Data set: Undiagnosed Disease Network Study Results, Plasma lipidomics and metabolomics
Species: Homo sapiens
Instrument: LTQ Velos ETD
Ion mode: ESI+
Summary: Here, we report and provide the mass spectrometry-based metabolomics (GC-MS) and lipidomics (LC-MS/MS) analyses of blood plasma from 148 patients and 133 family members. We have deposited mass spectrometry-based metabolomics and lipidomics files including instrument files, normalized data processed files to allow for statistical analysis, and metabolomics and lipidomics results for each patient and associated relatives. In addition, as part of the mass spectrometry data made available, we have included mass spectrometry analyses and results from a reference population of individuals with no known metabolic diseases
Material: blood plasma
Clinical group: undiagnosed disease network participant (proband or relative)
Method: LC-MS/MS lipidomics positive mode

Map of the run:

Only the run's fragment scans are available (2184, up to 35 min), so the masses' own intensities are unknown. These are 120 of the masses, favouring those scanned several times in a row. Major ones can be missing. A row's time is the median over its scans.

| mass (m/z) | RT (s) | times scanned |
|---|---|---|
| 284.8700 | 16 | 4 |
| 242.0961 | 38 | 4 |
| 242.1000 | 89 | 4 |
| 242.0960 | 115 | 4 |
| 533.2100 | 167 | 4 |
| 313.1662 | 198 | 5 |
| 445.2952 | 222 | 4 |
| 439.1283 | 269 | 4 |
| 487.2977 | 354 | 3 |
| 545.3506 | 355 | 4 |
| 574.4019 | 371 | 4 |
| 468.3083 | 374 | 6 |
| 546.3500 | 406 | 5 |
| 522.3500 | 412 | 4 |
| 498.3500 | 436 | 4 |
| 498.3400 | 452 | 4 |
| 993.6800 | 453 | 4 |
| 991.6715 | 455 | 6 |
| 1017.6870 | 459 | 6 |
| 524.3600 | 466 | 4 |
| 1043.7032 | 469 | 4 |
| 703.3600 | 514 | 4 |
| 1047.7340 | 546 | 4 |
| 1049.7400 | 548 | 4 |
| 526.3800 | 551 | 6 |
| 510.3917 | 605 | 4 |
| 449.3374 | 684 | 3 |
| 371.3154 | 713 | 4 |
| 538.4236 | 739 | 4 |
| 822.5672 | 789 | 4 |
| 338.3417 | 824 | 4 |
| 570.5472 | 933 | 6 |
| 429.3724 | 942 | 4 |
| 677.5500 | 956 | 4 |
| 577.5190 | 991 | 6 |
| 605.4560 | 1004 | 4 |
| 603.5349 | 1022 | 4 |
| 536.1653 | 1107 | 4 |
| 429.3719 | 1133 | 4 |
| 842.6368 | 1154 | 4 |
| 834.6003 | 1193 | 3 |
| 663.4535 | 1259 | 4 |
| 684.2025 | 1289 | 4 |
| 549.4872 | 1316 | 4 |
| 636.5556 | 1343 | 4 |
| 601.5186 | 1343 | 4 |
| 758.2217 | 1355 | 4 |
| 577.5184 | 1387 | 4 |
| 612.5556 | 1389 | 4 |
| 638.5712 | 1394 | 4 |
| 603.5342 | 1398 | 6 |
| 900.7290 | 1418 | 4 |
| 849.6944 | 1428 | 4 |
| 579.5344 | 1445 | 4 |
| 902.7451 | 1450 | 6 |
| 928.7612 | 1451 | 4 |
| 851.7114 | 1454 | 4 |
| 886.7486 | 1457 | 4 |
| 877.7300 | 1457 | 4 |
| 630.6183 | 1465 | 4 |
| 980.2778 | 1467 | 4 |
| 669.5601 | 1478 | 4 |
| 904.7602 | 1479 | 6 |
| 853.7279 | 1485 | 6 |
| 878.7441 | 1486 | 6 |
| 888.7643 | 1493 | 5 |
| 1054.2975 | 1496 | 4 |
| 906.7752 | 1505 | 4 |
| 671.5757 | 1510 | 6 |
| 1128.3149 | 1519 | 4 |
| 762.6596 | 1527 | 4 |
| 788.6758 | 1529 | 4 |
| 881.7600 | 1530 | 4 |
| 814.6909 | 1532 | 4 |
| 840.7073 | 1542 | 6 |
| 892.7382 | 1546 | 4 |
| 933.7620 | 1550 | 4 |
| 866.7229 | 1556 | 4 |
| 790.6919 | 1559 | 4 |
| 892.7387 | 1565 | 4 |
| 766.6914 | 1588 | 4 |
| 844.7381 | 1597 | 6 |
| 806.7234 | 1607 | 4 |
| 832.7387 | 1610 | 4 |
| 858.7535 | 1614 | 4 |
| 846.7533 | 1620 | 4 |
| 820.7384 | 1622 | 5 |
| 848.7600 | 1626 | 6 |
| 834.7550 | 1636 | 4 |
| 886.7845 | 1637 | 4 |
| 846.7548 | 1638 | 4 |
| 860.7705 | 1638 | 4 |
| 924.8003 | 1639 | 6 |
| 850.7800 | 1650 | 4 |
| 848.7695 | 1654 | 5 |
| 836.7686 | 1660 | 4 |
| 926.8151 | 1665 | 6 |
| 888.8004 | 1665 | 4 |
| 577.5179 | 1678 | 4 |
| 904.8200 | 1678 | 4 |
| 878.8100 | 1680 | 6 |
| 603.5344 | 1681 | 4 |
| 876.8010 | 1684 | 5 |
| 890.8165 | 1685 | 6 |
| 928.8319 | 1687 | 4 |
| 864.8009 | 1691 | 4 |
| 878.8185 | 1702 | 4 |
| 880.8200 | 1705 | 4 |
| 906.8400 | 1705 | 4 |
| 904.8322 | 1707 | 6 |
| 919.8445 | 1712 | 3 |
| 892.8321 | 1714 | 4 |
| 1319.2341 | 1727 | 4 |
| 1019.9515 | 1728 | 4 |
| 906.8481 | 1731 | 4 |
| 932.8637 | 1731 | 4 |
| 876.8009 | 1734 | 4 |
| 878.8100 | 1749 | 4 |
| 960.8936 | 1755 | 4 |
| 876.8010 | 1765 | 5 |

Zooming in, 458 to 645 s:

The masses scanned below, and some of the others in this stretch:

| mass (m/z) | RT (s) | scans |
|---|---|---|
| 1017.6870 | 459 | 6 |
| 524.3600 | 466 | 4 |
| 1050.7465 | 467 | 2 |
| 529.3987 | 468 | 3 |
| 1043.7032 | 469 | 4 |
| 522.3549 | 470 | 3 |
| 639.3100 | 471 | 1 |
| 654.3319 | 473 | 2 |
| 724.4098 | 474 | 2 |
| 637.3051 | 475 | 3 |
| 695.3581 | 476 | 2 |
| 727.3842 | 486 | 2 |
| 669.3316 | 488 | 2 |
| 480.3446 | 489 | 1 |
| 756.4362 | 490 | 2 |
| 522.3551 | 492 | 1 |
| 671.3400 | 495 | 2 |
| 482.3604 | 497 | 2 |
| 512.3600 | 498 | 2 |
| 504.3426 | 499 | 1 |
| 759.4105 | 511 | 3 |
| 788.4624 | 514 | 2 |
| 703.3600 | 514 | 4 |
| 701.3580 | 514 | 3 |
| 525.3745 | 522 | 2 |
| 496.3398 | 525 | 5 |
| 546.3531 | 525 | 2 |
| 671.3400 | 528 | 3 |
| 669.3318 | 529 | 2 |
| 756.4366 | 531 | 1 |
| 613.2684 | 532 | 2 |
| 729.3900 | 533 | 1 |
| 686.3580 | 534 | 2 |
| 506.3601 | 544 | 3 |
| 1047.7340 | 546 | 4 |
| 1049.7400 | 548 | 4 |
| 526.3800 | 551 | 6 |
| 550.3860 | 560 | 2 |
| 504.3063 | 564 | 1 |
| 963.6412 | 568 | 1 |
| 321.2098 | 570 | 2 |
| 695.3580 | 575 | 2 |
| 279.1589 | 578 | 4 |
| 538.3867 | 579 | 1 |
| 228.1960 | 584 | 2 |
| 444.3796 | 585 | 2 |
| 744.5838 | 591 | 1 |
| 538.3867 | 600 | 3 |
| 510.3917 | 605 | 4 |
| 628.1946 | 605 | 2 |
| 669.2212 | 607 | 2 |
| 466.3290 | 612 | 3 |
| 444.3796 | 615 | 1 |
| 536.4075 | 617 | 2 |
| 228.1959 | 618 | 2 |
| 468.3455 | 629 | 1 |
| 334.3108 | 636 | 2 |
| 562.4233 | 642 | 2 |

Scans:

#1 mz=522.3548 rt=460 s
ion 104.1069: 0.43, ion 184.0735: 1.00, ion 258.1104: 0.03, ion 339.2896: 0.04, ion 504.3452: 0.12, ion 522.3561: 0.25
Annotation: Fragments are those of a lysophosphatidylcholine. Mass fits LPC 18:1, C26H52NO7P, as [M+H]+.
Peak assignments: m/z 104.1069 C5H14NO+; m/z 184.0735 C5H15NO4P+; m/z 504.3452 C26H51NO6P+ (H2O lost); m/z 522.3561 precursor

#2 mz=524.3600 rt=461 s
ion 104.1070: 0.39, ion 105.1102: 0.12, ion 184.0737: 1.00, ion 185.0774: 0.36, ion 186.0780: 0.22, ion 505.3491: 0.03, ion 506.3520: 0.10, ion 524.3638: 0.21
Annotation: Best ion formula, uncertain: C26H53NO7P+. The selected precursor is its M+2 isotope peak. Confidence 0.81.

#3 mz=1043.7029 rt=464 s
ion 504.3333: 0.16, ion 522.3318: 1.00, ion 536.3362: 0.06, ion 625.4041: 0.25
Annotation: Comes out with scan 1, and the two masses fit one molecule, C26H52NO7P, as [M+H]+ there and [2M+H]+ here. So this ion is probably C52H105N2O14P2+.

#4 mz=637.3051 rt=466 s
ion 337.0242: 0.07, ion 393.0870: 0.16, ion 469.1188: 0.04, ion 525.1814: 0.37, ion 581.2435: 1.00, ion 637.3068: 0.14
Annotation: Best ion formula, uncertain: C33H51O8P2+. This ion alone may not settle the call. Confidence 0.63.
Peak assignments: m/z 337.0242 C11H15O8P2+; m/z 393.0870 C15H23O8P2+; m/z 469.1188 C21H27O8P2+; m/z 525.1814 C25H35O8P2+; m/z 581.2435 C29H43O8P2+ (C4H8 lost); m/z 637.3068 precursor

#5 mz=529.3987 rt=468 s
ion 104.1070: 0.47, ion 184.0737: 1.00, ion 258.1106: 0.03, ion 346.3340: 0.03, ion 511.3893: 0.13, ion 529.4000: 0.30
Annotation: Neutral losses: H2O to 511.3893. Formula candidates: C32H53N2O4+, score 0.83. The first would be C32H52N2O4 as [M+H]+. If C32H53N2O4+: assigned product ions: 511.3893 C32H51N2O3+, 104.1070 C5H14NO+. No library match.

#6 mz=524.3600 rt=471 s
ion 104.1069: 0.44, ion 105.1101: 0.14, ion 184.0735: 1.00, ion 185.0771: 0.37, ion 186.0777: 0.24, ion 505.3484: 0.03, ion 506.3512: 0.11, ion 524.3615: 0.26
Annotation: Best ion formula, uncertain: C26H53NO7P+. The selected precursor is its M+2 isotope peak. Confidence 0.84.

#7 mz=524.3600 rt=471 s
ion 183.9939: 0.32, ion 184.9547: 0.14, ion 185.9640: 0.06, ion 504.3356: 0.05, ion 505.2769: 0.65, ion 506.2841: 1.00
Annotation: Best ion formula, uncertain: C26H53NO7P+. The selected precursor is its M+2 isotope peak.

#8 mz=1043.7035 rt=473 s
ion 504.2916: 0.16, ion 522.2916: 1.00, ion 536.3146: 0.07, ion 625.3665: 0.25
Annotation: This mass peaks at the same time as that of scan 1, and the two masses fit one molecule, C26H52NO7P, as [M+H]+ there and [2M+H]+ here. So this ion is probably C52H105N2O14P2+.

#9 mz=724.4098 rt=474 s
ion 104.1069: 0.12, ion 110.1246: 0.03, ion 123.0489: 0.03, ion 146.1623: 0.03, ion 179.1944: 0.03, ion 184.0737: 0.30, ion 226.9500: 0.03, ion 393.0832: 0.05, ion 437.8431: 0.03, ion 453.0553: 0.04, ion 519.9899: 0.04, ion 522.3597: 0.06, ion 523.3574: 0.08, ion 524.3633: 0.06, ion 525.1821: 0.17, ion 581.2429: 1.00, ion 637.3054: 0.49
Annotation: Small ions: 104.1069 C5H14NO+. Formula candidates: C38H64NO8P2+, score 0.19. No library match.

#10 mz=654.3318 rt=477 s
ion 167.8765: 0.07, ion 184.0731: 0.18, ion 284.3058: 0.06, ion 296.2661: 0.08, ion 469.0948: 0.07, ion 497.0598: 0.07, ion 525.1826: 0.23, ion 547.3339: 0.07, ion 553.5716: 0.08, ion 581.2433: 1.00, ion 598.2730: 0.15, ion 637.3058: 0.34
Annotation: Best ion formula, uncertain: C33H54NO8P2+. Confidence 0.58.
Peak assignments: m/z 184.0731 C5H15NO4P+; m/z 581.2433 C29H43O8P2+ (C4H11N lost); m/z 637.3058 C33H51O8P2+ (NH3 lost)
Possible structures for C33H50O8P2 [M+NH4]+ (probability): CC(C)(C)c1ccc(OP2(=O)OCC3(CO2)COP(=O)(Oc2ccc(C(C)(C)C)cc2C(C)(C)C)OC3)c(C(C)(C)C)c1, p=0.33; none of these, p=0.67

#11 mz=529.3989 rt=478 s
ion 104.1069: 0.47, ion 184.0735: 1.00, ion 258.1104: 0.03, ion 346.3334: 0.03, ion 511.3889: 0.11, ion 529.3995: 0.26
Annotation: Neutral losses: H2O to 511.3889. Formula candidates: C32H53N2O4+, score 0.78; C25H58N2O7P+, score 0.19. The first would be C32H52N2O4 as [M+H]+. If C32H53N2O4+: assigned ions: 511.3889 C32H51N2O3+, 104.1069 C5H14NO+. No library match.

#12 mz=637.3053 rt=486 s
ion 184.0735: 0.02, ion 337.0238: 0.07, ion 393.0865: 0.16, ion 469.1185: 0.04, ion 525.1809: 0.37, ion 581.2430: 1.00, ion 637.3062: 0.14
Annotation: Best ion formula, uncertain: C33H51O8P2+. This ion alone may not settle the call. Confidence 0.71.
Peak assignments: m/z 337.0238 C11H15O8P2+; m/z 393.0865 C15H23O8P2+; m/z 525.1809 C25H35O8P2+; m/z 581.2430 C29H43O8P2+ (C4H8 lost); m/z 637.3062 precursor

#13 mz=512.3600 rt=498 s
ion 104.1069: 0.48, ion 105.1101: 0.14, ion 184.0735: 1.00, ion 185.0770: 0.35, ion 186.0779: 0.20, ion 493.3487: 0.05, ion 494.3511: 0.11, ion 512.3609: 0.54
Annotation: Neutral losses: H2O to 494.3511. Small ions: 104.1069 C5H14NO+. No confident formula. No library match.

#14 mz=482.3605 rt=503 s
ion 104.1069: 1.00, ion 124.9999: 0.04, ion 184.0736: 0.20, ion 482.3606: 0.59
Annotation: Probably LPC O-16:0, C24H52NO6P, as [M+H]+. Confidence 0.84.
Peak assignments: m/z 104.1069 C5H14NO+; m/z 184.0736 C5H15NO4P+; m/z 482.3606 precursor

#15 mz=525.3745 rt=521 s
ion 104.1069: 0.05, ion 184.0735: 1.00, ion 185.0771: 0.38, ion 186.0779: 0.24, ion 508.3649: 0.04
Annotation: The ion is C26H55NO7P+. Confidence 0.98. Class: Glycerophospholipids. The selected precursor is its M+1 isotope peak.

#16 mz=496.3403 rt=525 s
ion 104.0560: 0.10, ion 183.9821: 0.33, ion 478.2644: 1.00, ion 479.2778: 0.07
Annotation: The ion is C24H51NO7P+. A better scan would help confirm this. Much of the strong signal is not assigned to this ion.

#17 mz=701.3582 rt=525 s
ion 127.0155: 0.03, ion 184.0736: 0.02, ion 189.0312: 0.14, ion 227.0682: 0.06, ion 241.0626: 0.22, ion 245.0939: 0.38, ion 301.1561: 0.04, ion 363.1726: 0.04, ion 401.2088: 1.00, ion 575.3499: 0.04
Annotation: Best ion formula, uncertain: C35H59O10P2+. Confidence 0.75.
Peak assignments: m/z 189.0312 C7H10O4P+; m/z 227.0682 C7H16O6P+; m/z 241.0626 C11H14O4P+; m/z 245.0939 C11H18O4P+; m/z 401.2088 C20H34O6P+; m/z 575.3499 C33H52O6P+

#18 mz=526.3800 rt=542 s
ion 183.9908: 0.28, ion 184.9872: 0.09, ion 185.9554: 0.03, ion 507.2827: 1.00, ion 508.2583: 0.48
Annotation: Best ion formula, uncertain: C26H55NO7P+. The selected precursor is its M+2 isotope peak.

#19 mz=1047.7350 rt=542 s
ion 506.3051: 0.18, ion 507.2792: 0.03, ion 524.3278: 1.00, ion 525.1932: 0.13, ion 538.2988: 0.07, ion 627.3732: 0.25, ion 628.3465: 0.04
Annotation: Best ion formula, uncertain: C52H109N2O14P2+. A better scan would help confirm this. Much of the strong signal is not assigned to this ion.

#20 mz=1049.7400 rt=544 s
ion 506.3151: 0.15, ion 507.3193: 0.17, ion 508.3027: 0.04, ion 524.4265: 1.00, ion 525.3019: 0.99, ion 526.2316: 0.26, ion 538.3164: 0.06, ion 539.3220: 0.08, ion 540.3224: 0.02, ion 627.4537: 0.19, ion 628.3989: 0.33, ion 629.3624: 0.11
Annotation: The ion is C52H109N2O14P2+. The selected precursor is its M+2 isotope peak.

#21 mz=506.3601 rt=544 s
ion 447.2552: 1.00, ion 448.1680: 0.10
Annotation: Best ion formula, uncertain: C26H53NO6P+.

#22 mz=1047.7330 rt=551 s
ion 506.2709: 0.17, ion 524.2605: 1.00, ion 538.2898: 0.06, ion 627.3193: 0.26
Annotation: Best ion formula, uncertain: C52H109N2O14P2+. A better scan would help confirm this. Much of the strong signal is not assigned to this ion.

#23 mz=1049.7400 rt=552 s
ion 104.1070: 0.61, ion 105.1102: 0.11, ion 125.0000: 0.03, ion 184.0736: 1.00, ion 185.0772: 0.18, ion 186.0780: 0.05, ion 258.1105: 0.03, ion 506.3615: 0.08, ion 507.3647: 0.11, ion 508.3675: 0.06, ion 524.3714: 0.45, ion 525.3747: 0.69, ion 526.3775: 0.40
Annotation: The ion is C52H109N2O14P2+. The selected precursor is its M+2 isotope peak.

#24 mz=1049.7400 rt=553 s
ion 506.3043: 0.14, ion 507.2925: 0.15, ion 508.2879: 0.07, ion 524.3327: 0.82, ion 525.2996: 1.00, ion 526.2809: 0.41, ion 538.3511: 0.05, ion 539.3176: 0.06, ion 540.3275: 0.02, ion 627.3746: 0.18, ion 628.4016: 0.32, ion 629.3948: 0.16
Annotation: The ion is C52H109N2O14P2+. The selected precursor is its M+2 isotope peak.

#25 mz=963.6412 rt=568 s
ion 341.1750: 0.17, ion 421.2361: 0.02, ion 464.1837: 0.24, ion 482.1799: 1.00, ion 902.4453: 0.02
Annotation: Best ion formula, uncertain: C46H97N2O14P2+. This ion alone may not settle the call.

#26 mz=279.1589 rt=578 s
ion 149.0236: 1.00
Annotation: Ion C16H23O4+, likely [M+H]+ of C16H22O4; structure open. Confidence 0.85. Class: Benzene and substituted derivatives.
Peak assignments: m/z 149.0236 C8H5O3+

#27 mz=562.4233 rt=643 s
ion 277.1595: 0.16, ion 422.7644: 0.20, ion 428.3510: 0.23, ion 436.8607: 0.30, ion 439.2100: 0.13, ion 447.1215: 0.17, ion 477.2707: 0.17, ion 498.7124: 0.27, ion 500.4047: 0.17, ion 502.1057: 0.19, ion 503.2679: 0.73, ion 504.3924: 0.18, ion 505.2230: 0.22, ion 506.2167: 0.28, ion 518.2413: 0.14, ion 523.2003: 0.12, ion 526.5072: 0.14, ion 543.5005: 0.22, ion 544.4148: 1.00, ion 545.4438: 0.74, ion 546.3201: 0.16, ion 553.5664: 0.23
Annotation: Best ion formula, uncertain: C30H61NO6P+. Much of the strong signal is not assigned to this ion.

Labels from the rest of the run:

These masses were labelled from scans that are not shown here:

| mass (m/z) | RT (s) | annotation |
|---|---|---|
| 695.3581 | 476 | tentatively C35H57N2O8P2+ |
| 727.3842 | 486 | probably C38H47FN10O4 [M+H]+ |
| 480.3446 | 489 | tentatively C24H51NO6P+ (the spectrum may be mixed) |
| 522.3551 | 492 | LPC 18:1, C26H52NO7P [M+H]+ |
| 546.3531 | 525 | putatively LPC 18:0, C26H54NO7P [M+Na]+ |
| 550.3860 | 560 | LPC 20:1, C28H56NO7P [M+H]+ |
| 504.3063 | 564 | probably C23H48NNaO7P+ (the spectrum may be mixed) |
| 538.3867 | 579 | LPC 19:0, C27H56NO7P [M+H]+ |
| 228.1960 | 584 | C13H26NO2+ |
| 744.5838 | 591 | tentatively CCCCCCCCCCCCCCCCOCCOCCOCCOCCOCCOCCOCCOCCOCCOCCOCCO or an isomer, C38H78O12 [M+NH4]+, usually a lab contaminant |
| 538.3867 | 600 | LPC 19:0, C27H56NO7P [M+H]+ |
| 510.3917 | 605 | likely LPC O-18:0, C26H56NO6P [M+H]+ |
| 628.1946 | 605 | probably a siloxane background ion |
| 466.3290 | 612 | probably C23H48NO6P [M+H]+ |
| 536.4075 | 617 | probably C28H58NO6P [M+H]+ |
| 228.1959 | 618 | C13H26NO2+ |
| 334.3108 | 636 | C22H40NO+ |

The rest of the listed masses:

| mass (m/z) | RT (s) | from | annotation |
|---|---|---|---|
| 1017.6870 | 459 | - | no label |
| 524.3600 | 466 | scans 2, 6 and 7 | perhaps an isotope peak of C26H53NO7P+ |
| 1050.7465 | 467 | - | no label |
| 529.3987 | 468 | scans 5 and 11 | no label |
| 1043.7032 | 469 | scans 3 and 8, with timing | probably [2M+H]+ of the molecule that gives 522.3549 (LPC 18:1) |
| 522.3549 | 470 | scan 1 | LPC 18:1, C26H52NO7P [M+H]+ |
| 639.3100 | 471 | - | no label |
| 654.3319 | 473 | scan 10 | tentatively C33H54NO8P2+ |
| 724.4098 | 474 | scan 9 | no label |
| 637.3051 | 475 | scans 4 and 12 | tentatively C33H51O8P2+ |
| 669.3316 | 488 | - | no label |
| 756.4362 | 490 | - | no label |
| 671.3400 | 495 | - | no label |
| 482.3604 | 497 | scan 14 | likely LPC O-16:0, C24H52NO6P [M+H]+ |
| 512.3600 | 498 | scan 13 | no label |
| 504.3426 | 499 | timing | probably [M+Na]+ of the molecule that gives 482.3604 (likely LPC O-16:0) |
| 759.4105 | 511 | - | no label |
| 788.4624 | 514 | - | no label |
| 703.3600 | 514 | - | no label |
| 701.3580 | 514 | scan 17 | tentatively C35H59O10P2+ |
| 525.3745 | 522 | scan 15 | perhaps an isotope peak of C26H55NO7P+ |
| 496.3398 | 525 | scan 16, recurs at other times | probably C24H51NO7P+ (the spectrum may be mixed) (perhaps background, or a peak's tail) |
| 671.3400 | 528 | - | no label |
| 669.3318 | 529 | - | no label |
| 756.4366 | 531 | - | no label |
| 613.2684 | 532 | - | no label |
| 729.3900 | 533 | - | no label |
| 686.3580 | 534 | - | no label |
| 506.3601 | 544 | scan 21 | tentatively C26H53NO6P+ |
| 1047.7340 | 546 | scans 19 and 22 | tentatively C52H109N2O14P2+ (the spectrum may be mixed) |
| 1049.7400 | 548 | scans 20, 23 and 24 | perhaps an isotope peak of C52H109N2O14P2+ |
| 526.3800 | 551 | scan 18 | perhaps an isotope peak of C26H55NO7P+ |
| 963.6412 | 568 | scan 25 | tentatively C46H97N2O14P2+ |
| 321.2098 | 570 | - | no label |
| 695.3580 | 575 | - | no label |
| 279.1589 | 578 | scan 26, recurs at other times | probably C16H22O4 [M+H]+ (perhaps background, or a peak's tail) |
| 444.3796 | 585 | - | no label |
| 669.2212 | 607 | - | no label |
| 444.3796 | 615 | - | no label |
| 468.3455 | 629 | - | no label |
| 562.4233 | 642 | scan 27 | tentatively C30H61NO6P+ (the spectrum may be mixed) |

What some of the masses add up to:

- At 470 s, 2 masses probably come from one molecule, LPC 18:1 (C26H52NO7P): 522.3549 [M+H]+ and 1043.7032 [2M+H]+.
- At 497 s, 2 masses probably come from one molecule, likely LPC O-16:0 (C24H52NO6P): 482.3604 [M+H]+ and 504.3426 [M+Na]+.